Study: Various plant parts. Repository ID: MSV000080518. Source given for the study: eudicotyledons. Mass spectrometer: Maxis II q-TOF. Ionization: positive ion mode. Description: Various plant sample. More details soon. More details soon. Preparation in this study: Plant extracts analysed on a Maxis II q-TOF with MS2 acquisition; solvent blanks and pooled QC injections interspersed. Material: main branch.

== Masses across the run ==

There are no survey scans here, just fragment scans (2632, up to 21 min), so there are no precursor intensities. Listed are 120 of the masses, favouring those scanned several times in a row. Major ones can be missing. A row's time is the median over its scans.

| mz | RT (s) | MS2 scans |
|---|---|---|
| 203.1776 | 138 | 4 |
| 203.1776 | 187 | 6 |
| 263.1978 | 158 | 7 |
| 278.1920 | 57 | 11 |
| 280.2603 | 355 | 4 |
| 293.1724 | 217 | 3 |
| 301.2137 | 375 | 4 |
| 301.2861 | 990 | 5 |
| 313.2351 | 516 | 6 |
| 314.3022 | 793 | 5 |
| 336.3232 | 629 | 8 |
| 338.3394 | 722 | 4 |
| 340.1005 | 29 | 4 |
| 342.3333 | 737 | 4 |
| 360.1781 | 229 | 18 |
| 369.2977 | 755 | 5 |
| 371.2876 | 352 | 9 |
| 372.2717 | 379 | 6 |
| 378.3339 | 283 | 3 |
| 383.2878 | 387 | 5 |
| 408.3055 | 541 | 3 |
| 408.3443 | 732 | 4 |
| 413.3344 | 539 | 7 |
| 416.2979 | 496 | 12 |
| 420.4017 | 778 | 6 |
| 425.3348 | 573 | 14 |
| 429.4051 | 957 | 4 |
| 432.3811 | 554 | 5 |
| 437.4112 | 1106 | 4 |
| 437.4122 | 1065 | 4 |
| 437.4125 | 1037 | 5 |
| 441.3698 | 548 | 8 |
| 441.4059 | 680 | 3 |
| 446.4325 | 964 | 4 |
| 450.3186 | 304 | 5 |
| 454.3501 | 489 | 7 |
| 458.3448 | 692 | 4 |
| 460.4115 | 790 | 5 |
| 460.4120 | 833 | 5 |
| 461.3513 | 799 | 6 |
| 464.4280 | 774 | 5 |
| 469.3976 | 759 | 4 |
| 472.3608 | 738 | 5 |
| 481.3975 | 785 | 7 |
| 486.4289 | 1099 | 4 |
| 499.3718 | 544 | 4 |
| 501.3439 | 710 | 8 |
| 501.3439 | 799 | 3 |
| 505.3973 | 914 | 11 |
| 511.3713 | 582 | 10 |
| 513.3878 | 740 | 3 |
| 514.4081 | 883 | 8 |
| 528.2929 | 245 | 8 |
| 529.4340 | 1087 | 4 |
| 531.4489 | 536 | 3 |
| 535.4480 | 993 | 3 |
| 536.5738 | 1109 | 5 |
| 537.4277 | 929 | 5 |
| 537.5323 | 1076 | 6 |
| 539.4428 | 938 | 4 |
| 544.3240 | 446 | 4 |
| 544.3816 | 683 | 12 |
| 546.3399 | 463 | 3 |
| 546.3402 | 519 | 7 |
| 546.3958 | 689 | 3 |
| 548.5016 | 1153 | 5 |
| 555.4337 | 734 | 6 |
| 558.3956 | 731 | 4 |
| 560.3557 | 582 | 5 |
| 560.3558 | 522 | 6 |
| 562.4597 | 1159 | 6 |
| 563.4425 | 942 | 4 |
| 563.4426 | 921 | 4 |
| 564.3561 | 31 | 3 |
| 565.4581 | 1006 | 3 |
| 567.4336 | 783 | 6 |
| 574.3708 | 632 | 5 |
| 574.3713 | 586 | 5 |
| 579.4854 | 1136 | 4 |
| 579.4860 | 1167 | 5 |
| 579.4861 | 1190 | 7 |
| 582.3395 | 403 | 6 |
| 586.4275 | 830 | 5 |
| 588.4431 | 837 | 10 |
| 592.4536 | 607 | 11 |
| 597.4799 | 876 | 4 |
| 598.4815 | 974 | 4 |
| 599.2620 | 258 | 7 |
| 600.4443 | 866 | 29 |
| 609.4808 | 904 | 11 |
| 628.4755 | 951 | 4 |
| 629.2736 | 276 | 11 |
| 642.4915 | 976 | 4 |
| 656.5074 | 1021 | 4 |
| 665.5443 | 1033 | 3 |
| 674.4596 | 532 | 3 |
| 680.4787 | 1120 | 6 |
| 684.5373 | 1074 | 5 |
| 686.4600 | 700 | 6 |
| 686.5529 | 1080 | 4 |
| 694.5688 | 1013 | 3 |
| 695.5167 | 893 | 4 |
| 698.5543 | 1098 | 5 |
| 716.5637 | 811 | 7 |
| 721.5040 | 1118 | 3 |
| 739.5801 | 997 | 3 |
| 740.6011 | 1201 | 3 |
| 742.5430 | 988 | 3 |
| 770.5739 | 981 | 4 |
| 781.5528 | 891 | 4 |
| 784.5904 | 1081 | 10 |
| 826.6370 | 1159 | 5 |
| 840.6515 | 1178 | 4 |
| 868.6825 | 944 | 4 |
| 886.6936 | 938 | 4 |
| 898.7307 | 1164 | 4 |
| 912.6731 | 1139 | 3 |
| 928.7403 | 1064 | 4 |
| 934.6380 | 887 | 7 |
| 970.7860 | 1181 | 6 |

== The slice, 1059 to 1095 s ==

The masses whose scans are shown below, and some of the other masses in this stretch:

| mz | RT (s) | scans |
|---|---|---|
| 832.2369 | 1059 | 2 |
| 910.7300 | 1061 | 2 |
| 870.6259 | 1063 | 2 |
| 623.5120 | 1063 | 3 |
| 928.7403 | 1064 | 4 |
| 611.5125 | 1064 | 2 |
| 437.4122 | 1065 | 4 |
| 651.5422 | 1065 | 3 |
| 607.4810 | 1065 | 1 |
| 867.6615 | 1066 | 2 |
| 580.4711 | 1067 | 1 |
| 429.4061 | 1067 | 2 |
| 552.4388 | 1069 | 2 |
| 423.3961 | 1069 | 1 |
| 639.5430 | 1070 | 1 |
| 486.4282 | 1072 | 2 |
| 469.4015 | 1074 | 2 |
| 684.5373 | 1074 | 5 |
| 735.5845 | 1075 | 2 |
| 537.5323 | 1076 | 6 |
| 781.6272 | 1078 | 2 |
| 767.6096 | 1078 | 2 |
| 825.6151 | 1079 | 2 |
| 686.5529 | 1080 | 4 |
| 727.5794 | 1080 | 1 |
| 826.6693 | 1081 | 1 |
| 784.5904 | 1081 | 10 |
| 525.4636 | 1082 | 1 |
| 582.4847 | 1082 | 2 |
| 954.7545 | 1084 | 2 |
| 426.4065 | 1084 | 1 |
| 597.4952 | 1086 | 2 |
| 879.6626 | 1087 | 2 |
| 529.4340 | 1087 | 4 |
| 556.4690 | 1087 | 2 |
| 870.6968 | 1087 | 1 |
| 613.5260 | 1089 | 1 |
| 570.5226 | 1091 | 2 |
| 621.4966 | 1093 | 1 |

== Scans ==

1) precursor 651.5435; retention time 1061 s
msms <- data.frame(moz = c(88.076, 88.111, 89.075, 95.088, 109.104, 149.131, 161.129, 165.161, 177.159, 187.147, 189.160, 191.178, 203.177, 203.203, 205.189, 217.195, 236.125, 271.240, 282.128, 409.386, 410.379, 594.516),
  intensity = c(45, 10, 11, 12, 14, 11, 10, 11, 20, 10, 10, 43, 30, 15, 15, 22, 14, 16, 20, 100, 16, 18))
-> Small ions: 88.111 C5H14N+, 88.076 C4H10NO+. Candidate ion formulas, none certain: C42H71N2O3+ 0.21. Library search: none.

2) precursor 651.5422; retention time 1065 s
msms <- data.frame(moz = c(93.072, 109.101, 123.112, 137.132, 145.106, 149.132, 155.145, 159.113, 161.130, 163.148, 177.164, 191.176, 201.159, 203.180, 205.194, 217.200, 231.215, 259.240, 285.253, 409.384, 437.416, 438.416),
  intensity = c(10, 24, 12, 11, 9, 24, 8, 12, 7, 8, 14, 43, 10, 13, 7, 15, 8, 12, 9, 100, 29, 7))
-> Formula: undetermined. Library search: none.

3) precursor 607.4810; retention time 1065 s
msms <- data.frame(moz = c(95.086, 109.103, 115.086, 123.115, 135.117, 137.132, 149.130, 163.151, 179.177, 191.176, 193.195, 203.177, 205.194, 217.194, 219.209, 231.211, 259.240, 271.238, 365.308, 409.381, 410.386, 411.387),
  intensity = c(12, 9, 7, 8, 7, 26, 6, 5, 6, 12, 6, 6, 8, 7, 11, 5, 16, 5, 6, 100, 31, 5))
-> Small ions: 115.086 C5H11N2O+, 109.103 C8H13+, 95.086 C7H11+. Candidate ion formulas, none certain: C39H63N2O3+ 0.10. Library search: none.

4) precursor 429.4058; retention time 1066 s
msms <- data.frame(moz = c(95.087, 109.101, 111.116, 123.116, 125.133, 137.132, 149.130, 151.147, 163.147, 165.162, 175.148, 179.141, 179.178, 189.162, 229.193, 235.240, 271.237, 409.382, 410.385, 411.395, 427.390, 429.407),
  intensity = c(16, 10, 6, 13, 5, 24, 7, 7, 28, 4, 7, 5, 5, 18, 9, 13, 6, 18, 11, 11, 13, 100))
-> Ion C30H53O+, likely [M+H]+ of C30H52O; structure open. (p = 0.75).
Peak formulas, by exact mass:
95.087 C7H11+
109.101 C8H13+
111.116 C8H15+
123.116 C9H15+
125.133 C9H17+
137.132 C10H17+
149.130 C11H17+
151.147 C11H19+
163.147 C12H19+
165.162 C12H21+
175.148 C13H19+
179.141 C12H19O+
179.178 C13H23+
189.162 C14H21+
229.193 C17H25+
235.240 C17H31+
411.395 C30H51+
429.407 C30H53O+ precursor

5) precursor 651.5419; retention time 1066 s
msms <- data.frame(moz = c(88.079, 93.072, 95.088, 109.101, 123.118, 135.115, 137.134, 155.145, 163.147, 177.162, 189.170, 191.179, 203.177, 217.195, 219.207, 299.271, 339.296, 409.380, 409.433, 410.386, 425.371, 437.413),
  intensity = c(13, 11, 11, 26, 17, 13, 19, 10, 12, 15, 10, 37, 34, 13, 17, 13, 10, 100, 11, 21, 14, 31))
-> Small ions: 155.145 C10H19O+, 123.118 C9H15+, 109.101 C8H13+. Formula: undetermined. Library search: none.

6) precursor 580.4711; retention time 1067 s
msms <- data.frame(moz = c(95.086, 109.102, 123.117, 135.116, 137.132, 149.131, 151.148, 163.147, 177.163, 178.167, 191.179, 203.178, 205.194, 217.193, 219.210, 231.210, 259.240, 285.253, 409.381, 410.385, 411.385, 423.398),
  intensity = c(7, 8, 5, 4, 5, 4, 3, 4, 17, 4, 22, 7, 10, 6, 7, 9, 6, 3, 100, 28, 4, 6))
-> Small ions: 109.102 C8H13+, 95.086 C7H11+. Formula: undetermined. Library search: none.

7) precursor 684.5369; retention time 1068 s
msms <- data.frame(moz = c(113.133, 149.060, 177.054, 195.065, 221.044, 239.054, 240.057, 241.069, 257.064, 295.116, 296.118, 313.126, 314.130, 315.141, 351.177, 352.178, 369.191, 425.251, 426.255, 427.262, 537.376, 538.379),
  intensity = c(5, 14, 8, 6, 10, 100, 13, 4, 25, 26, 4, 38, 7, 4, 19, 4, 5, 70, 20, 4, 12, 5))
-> Best ion formula, uncertain: C39H74NO8+. (p = 0.65).
Peak formulas, by exact mass:
113.133 C8H17+
149.060 C9H9O2+
177.054 C10H9O3+
195.065 C10H11O4+
221.044 C11H9O5+
239.054 C11H11O6+
241.069 C11H13O6+
257.064 C11H13O7+
295.116 C15H19O6+
313.126 C15H21O7+
369.191 C19H29O7+

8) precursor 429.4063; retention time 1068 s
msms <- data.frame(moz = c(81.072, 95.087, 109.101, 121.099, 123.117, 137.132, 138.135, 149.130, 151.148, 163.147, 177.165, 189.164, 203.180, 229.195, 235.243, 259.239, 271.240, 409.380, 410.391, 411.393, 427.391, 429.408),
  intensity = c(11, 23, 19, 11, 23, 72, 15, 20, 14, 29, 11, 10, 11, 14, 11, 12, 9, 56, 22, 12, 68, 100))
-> Ion C30H53O+, likely [M+H]+ of C30H52O; structure open. (p = 0.76).
Peak formulas, by exact mass:
109.101 C8H13+
123.117 C9H15+
137.132 C10H17+
151.148 C11H19+
163.147 C12H19+
177.165 C13H21+
189.164 C14H21+
203.180 C15H23+
229.195 C17H25+
235.243 C17H31+
259.239 C19H31+
271.240 C20H31+
411.393 C30H51+
429.408 C30H53O+ precursor

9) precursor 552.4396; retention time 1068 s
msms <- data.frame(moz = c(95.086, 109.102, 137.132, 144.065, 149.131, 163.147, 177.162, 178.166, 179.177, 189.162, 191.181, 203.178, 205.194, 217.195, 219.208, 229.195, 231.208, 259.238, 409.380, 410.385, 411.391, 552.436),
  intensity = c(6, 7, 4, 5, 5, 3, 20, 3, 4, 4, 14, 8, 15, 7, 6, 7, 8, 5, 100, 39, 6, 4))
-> Candidate ion formulas, none certain: C36H58NO3+ 0.72. If C36H58NO3+: assigned ions: 409.380 C30H49+, 231.208 C17H27+, 229.195 C17H25+, 219.208 C16H27+, 217.195 C16H25+, 205.194 C15H25+, 203.178 C15H23+, 191.181 C14H23+, 179.177 C13H23+, 177.162 C13H21+, 149.131 C11H17+, 144.065 C6H10NO3+, 109.102 C8H13+, 95.086 C7H11+. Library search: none.

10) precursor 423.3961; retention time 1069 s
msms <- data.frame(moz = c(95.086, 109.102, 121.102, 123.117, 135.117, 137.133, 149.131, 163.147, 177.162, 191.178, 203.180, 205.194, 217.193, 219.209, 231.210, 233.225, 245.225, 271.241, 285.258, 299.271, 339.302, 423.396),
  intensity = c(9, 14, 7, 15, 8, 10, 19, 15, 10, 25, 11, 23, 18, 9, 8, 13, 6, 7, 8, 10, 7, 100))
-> Best ion formula, uncertain: C31H51+. This scan alone may not settle the call. (p = 0.80).
Peak formulas, by exact mass:
95.086 C7H11+
109.102 C8H13+
121.102 C9H13+
123.117 C9H15+
135.117 C10H15+
137.133 C10H17+
149.131 C11H17+
163.147 C12H19+
177.162 C13H21+
191.178 C14H23+
203.180 C15H23+
205.194 C15H25+
217.193 C16H25+
219.209 C16H27+
231.210 C17H27+
233.225 C17H29+
245.225 C18H29+
271.241 C20H31+
285.258 C21H33+
299.271 C22H35+
339.302 C25H39+
423.396 C31H51+ precursor

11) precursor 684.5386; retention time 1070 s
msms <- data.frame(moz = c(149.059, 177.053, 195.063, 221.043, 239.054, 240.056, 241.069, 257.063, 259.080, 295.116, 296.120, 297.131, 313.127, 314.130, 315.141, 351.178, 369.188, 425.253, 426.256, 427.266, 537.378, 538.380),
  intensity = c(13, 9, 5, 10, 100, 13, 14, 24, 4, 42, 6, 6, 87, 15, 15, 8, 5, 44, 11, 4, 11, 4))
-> Best ion formula, uncertain: C39H74NO8+. (p = 0.65).
Peak formulas, by exact mass:
149.059 C9H9O2+
177.053 C10H9O3+
195.063 C10H11O4+
221.043 C11H9O5+
239.054 C11H11O6+
241.069 C11H13O6+
257.063 C11H13O7+
259.080 C11H15O7+
295.116 C15H19O6+
297.131 C15H21O6+
313.127 C15H21O7+
351.178 C19H27O6+
427.266 C23H39O7+

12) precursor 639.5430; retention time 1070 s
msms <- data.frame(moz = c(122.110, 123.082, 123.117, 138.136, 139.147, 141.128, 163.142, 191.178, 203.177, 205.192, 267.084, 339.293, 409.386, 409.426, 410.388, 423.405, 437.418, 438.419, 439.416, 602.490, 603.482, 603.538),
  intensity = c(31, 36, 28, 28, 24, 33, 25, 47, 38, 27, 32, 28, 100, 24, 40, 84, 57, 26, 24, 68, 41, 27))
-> Small ions: 139.147 C10H19+, 123.117 C9H15+, 123.082 C8H11O+. Formula: undetermined. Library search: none.

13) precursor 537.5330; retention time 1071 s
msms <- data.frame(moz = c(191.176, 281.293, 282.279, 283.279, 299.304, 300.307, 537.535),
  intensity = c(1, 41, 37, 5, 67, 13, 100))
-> Tentatively N-[2-(hexadecanoylamino)ethyl]hexadecanamide, CCCCCCCCCCCCCCCC(=O)NCCNC(=O)CCCCCCCCCCCCCCC or a related isomer (C34H68N2O2, [M+H]+). (p = 0.66).
Peak formulas, by exact mass:
281.293 C18H37N2+
282.279 C18H36NO+
299.304 C18H39N2O+
537.535 C34H69N2O2+ precursor

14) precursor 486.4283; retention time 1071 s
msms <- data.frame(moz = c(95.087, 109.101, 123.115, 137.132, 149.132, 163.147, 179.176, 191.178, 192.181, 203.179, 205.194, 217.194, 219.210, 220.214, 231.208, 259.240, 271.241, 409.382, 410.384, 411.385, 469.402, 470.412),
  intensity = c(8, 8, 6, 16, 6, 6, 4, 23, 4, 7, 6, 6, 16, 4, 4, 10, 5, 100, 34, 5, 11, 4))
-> Ion C32H56NO2+, likely [M+NH4]+ of C32H52O2; structure open. (p = 0.94). Likely class: Prenol lipids.
Candidates for C32H52O2 [M+NH4]+, with the chance of each:
lupeol acetate, C=C(C)C1CCC2(C)CCC3(C)C(CCC4C5(C)CCC(OC(C)=O)C(C)(C)C5CCC43C)C12 0.19
taraxasterol acetate, C=C1CCC2(C)CCC3(C)C(CCC4C5(C)CCC(OC(C)=O)C(C)(C)C5CCC43C)C2C1C 0.12
Germanicol acetate, CC(=O)OC1CCC2(C)C(CCC3(C)C2CCC2C4=CC(C)(C)CCC4(C)CCC23C)C1(C)C 0.09
none of these 0.60
Peak formulas, by exact mass:
95.087 C7H11+
109.101 C8H13+
123.115 C9H15+
137.132 C10H17+
149.132 C11H17+
163.147 C12H19+
191.178 C14H23+
203.179 C15H23+
205.194 C15H25+
217.194 C16H25+
219.210 C16H27+
259.240 C19H31+
271.241 C20H31+
409.382 C30H49+
469.402 C32H53O2+

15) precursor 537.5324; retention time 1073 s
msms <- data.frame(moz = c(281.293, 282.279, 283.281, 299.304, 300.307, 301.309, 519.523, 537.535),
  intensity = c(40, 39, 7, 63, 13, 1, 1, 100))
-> Tentatively N-[2-(hexadecanoylamino)ethyl]hexadecanamide, CCCCCCCCCCCCCCCC(=O)NCCNC(=O)CCCCCCCCCCCCCCC or a related isomer (C34H68N2O2, [M+H]+). (p = 0.67).
Peak formulas, by exact mass:
281.293 C18H37N2+
282.279 C18H36NO+
299.304 C18H39N2O+
537.535 C34H69N2O2+ precursor

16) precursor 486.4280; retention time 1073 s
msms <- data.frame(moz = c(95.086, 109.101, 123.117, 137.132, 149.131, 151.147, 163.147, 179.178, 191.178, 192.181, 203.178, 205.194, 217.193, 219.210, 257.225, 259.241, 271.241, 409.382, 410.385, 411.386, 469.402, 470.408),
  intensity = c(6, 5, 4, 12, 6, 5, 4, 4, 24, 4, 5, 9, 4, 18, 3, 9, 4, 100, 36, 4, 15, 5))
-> Ion C32H56NO2+, likely [M+NH4]+ of C32H52O2; structure open. (p = 0.94).
Candidates for C32H52O2 [M+NH4]+, with the chance of each:
lupeol acetate, C=C(C)C1CCC2(C)CCC3(C)C(CCC4C5(C)CCC(OC(C)=O)C(C)(C)C5CCC43C)C12 0.19
taraxasterol acetate, C=C1CCC2(C)CCC3(C)C(CCC4C5(C)CCC(OC(C)=O)C(C)(C)C5CCC43C)C2C1C 0.12
Germanicol acetate, CC(=O)OC1CCC2(C)C(CCC3(C)C2CCC2C4=CC(C)(C)CCC4(C)CCC23C)C1(C)C 0.09
none of these 0.60
Peak formulas, by exact mass:
95.086 C7H11+
109.101 C8H13+
123.117 C9H15+
137.132 C10H17+
149.131 C11H17+
151.147 C11H19+
191.178 C14H23+
203.178 C15H23+
205.194 C15H25+
219.210 C16H27+
259.241 C19H31+
409.382 C30H49+
469.402 C32H53O2+

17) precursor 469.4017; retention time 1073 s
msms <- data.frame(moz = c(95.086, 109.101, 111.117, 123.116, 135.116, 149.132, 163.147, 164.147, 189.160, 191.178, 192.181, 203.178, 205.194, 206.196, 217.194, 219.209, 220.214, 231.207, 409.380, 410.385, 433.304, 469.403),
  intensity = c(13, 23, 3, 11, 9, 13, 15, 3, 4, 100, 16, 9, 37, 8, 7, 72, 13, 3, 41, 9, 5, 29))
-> Elutes with scan 14, and together they fit one molecule, C32H52O2, as [M+NH4]+ there and [M+H]+ here. That would make the ion C32H53O2+.
Peak formulas, by exact mass:
95.086 C7H11+
109.101 C8H13+
123.116 C9H15+
135.116 C10H15+
149.132 C11H17+
163.147 C12H19+
191.178 C14H23+
203.178 C15H23+
205.194 C15H25+
217.194 C16H25+
219.209 C16H27+
409.380 C30H49+
469.403 C32H53O2+ precursor

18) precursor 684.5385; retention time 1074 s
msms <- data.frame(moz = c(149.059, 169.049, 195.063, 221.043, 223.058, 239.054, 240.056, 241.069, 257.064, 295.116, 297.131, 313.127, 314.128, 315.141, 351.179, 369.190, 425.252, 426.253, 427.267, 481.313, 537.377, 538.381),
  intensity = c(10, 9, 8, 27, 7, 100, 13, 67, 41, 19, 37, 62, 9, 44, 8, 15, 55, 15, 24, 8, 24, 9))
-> Best ion formula, uncertain: C39H74NO8+.
Peak formulas, by exact mass:
149.059 C9H9O2+
169.049 C8H9O4+
195.063 C10H11O4+
221.043 C11H9O5+
223.058 C11H11O5+
239.054 C11H11O6+
241.069 C11H13O6+
257.064 C11H13O7+
295.116 C15H19O6+
297.131 C15H21O6+
313.127 C15H21O7+
351.179 C19H27O6+
369.190 C19H29O7+
427.267 C23H39O7+

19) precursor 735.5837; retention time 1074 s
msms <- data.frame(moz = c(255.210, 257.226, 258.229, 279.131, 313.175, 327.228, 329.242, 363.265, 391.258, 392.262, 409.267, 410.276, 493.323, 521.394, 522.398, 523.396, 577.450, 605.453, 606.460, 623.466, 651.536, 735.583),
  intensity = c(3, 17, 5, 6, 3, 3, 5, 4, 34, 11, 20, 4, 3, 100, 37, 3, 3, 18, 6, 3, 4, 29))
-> Best ion formula, uncertain: C43H79N2O7+. (p = 0.70).
Peak formulas, by exact mass:
257.226 C19H29+
329.242 C17H33N2O4+
409.267 C22H37N2O5+
521.394 C30H53N2O5+
605.453 C35H61N2O6+
735.583 C43H79N2O7+ precursor

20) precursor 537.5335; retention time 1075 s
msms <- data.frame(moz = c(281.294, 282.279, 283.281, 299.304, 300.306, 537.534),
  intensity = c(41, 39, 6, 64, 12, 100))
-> Tentatively N-[2-(hexadecanoylamino)ethyl]hexadecanamide, CCCCCCCCCCCCCCCC(=O)NCCNC(=O)CCCCCCCCCCCCCCC or a related isomer (C34H68N2O2, [M+H]+). (p = 0.66).
Peak formulas, by exact mass:
281.294 C18H37N2+
282.279 C18H36NO+
299.304 C18H39N2O+
537.534 C34H69N2O2+ precursor

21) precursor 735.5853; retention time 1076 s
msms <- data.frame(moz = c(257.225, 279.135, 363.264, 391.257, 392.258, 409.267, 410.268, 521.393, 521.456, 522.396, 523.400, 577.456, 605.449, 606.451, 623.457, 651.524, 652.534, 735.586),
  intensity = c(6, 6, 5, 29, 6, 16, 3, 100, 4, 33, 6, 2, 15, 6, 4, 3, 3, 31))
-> Best ion formula, uncertain: C43H79N2O7+. (p = 0.70).
Peak formulas, by exact mass:
257.225 C19H29+
391.257 C22H35N2O4+
409.267 C22H37N2O5+
521.393 C30H53N2O5+
605.449 C35H61N2O6+
735.586 C43H79N2O7+ precursor

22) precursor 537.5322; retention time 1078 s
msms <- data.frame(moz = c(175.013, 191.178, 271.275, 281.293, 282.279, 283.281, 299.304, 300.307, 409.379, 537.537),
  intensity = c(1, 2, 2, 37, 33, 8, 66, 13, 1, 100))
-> Tentatively N-[2-(hexadecanoylamino)ethyl]hexadecanamide, CCCCCCCCCCCCCCCC(=O)NCCNC(=O)CCCCCCCCCCCCCCC or a related isomer (C34H68N2O2, [M+H]+). (p = 0.66). Likely class: Fatty Acyls.
Peak formulas, by exact mass:
281.293 C18H37N2+
282.279 C18H36NO+
299.304 C18H39N2O+
537.537 C34H69N2O2+ precursor

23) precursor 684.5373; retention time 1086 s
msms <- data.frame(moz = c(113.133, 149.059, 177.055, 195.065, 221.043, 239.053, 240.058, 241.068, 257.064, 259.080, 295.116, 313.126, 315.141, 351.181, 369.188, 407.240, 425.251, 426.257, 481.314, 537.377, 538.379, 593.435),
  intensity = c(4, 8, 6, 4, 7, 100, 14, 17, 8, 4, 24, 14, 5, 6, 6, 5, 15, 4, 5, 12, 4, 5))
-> Best ion formula, uncertain: C39H74NO8+. (p = 0.65).
Peak formulas, by exact mass:
149.059 C9H9O2+
177.055 C10H9O3+
195.065 C10H11O4+
221.043 C11H9O5+
239.053 C11H11O6+
241.068 C11H13O6+
257.064 C11H13O7+
259.080 C11H15O7+
295.116 C15H19O6+
313.126 C15H21O7+
351.181 C19H27O6+

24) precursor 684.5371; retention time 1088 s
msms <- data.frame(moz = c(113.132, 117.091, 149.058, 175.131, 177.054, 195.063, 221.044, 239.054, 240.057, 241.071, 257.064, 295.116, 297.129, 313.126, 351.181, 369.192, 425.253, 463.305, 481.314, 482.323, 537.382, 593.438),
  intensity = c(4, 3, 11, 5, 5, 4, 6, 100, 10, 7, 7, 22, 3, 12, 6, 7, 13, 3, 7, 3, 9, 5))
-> Best ion formula, uncertain: C39H74NO8+. (p = 0.65).
Peak formulas, by exact mass:
149.058 C9H9O2+
175.131 C9H19O3+
177.054 C10H9O3+
195.063 C10H11O4+
221.044 C11H9O5+
239.054 C11H11O6+
241.071 C11H13O6+
257.064 C11H13O7+
295.116 C15H19O6+
313.126 C15H21O7+
351.181 C19H27O6+
369.192 C19H29O7+

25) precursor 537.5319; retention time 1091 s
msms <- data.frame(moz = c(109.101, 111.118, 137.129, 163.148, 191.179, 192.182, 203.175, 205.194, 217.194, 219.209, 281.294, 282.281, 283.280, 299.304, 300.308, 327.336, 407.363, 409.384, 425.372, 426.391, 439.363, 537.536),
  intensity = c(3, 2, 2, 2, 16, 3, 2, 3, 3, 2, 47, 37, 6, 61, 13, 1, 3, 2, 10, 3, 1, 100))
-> Tentatively N-[2-(hexadecanoylamino)ethyl]hexadecanamide, CCCCCCCCCCCCCCCC(=O)NCCNC(=O)CCCCCCCCCCCCCCC or a related isomer (C34H68N2O2, [M+H]+). (p = 0.51).
Candidates for C34H68N2O2 [M+H]+, with the chance of each:
N-[2-(hexadecanoylamino)ethyl]hexadecanamide, CCCCCCCCCCCCCCCC(=O)NCCNC(=O)CCCCCCCCCCCCCCC 0.27
2-hexyl-N-[2-(2-hexyldecanoylamino)ethyl]decanamide, CCCCCCCCC(CCCCCC)C(=O)NCCNC(=O)C(CCCCCC)CCCCCCCC 0.03
none of these 0.70
Peak formulas, by exact mass:
109.101 C8H13+
191.179 C14H23+
205.194 C15H25+
217.194 C16H25+
281.294 C18H37N2+
282.281 C18H36NO+
299.304 C18H39N2O+
537.536 C34H69N2O2+ precursor

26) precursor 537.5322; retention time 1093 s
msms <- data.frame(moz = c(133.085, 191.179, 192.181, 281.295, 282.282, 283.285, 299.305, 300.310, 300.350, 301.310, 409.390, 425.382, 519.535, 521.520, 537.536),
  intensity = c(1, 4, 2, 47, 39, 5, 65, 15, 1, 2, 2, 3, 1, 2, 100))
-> Tentatively N-[2-(hexadecanoylamino)ethyl]hexadecanamide, CCCCCCCCCCCCCCCC(=O)NCCNC(=O)CCCCCCCCCCCCCCC or a related isomer (C34H68N2O2, [M+H]+). (p = 0.64).
Peak formulas, by exact mass:
191.179 C14H23+
281.295 C18H37N2+
282.282 C18H36NO+
299.305 C18H39N2O+
537.536 C34H69N2O2+ precursor

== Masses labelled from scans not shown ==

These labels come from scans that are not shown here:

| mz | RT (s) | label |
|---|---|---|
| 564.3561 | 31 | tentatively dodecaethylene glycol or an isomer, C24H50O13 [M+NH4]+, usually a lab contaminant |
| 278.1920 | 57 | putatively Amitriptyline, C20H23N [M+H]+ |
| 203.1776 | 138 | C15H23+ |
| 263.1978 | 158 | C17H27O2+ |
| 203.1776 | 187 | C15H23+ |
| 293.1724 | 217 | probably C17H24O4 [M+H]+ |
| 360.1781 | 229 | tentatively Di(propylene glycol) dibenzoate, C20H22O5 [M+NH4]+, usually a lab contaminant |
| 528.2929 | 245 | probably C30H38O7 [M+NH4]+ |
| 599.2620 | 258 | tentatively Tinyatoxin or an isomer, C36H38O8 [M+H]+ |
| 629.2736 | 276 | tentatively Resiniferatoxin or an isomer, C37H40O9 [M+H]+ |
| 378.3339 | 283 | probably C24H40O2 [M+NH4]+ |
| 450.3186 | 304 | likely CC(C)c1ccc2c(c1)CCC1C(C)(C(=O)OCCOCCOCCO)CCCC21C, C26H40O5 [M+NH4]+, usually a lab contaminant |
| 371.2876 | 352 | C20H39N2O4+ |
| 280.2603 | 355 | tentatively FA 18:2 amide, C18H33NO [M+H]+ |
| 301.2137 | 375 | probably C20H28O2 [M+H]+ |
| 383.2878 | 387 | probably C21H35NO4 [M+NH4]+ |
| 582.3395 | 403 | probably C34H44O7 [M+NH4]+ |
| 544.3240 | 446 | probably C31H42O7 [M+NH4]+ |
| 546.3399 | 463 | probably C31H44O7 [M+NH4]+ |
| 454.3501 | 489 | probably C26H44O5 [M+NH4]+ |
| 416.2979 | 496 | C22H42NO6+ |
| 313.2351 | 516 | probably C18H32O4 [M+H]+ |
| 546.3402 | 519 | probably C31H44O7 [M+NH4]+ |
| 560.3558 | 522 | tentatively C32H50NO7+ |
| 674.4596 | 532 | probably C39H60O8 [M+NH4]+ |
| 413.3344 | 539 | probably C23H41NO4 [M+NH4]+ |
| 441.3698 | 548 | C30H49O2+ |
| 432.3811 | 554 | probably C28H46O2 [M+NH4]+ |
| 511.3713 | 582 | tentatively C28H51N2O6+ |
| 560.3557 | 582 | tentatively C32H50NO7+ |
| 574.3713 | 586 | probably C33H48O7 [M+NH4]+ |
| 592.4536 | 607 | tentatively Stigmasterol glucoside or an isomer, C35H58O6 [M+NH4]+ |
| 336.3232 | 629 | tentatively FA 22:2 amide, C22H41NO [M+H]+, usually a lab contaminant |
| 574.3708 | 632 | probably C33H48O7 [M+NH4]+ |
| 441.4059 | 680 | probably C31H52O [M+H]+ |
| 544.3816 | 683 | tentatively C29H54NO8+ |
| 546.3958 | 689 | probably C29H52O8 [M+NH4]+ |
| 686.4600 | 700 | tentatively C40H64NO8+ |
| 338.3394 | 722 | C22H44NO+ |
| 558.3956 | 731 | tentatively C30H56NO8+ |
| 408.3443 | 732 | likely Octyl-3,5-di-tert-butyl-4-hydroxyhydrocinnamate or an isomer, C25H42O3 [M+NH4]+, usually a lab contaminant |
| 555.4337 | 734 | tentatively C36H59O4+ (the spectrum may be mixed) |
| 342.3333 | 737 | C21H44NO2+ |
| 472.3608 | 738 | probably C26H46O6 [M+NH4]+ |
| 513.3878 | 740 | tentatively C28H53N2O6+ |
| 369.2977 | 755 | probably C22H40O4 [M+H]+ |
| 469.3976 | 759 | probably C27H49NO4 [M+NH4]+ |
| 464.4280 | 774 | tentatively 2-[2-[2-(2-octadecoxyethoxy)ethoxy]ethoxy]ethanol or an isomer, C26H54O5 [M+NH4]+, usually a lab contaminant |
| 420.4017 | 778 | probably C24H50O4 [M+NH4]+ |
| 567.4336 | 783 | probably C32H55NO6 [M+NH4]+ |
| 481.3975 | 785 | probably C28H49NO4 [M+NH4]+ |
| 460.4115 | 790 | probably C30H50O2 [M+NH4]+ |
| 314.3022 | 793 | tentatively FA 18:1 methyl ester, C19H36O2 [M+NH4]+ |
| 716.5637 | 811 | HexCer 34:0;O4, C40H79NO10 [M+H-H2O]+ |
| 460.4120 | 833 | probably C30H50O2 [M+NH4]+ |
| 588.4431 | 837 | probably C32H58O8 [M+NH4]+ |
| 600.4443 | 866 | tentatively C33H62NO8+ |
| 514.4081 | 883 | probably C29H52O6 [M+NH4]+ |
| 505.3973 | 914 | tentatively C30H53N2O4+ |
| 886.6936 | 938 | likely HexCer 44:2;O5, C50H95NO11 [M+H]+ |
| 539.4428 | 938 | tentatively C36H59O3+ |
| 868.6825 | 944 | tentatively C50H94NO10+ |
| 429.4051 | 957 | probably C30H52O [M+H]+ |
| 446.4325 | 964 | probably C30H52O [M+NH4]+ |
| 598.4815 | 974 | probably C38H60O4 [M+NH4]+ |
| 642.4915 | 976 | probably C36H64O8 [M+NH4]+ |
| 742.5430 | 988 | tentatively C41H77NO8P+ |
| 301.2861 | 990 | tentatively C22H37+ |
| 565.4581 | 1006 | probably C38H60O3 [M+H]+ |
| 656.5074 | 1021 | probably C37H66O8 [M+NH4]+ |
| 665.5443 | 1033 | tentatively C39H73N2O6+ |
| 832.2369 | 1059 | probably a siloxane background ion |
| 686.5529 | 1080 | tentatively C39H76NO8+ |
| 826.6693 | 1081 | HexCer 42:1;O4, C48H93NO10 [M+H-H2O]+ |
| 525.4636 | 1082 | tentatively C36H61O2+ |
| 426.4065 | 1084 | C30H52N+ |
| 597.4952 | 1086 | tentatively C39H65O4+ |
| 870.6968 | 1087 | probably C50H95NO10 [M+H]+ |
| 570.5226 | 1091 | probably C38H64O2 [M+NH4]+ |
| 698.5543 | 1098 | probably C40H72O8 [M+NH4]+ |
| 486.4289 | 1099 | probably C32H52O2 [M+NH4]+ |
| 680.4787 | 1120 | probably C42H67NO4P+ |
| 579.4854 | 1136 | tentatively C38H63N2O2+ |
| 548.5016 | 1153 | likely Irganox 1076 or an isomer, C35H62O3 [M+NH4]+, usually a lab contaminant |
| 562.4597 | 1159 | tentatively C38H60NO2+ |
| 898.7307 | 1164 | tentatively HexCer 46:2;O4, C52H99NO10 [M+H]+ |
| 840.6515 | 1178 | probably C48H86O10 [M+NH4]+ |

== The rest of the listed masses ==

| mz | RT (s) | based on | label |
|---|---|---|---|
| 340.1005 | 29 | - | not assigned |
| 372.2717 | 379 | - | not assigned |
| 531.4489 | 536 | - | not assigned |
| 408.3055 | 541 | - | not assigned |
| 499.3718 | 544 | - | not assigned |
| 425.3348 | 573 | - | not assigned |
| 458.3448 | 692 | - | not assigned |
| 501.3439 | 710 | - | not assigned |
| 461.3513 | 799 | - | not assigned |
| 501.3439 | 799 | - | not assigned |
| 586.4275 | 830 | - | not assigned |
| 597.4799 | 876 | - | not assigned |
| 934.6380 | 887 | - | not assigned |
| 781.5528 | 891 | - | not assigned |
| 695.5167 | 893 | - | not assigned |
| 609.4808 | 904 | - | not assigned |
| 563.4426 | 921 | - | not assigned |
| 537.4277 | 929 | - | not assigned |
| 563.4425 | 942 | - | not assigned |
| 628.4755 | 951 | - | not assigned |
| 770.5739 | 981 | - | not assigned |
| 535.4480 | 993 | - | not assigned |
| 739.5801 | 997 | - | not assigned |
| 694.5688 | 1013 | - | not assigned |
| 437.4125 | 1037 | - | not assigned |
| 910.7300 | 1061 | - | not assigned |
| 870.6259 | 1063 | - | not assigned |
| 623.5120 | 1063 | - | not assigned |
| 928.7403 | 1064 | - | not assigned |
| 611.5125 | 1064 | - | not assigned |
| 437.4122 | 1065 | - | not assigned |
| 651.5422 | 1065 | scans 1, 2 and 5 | not assigned |
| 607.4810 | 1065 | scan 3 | not assigned |
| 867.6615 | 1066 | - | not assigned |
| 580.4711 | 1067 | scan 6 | not assigned |
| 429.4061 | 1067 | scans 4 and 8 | probably C30H52O [M+H]+ |
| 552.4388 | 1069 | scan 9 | not assigned |
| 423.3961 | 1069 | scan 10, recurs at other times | tentatively C31H51+ (perhaps background, or a peak's tail) |
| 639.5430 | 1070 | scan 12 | not assigned |
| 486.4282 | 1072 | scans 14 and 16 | probably C32H52O2 [M+NH4]+ |
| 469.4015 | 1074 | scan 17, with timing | probably [M+H]+ of the molecule that gives 486.4282 (C32H52O2) |
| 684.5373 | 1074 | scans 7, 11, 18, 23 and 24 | tentatively C39H74NO8+ |
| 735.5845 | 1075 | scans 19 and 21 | tentatively C43H79N2O7+ |
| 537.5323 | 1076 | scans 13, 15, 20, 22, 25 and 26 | tentatively N-[2-(hexadecanoylamino)ethyl]hexadecanamide or an isomer, C34H68N2O2 [M+H]+, usually a lab contaminant |
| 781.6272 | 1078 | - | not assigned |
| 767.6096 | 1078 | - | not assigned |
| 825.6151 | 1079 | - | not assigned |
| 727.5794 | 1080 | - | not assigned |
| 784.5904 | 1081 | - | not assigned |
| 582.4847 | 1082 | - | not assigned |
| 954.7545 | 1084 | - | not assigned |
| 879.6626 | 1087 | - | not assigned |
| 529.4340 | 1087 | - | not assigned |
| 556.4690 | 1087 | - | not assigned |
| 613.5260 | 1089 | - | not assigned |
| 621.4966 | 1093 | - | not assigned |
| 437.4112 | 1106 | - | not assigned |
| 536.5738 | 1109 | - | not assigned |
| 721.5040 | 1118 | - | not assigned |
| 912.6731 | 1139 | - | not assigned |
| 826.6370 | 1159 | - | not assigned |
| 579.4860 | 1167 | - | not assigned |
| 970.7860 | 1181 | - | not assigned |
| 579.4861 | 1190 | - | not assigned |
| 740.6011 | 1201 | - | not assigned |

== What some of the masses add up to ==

- At 1072 s, 2 masses probably come from one molecule, C32H52O2: 486.4282 [M+NH4]+ and 469.4015 [M+H]+.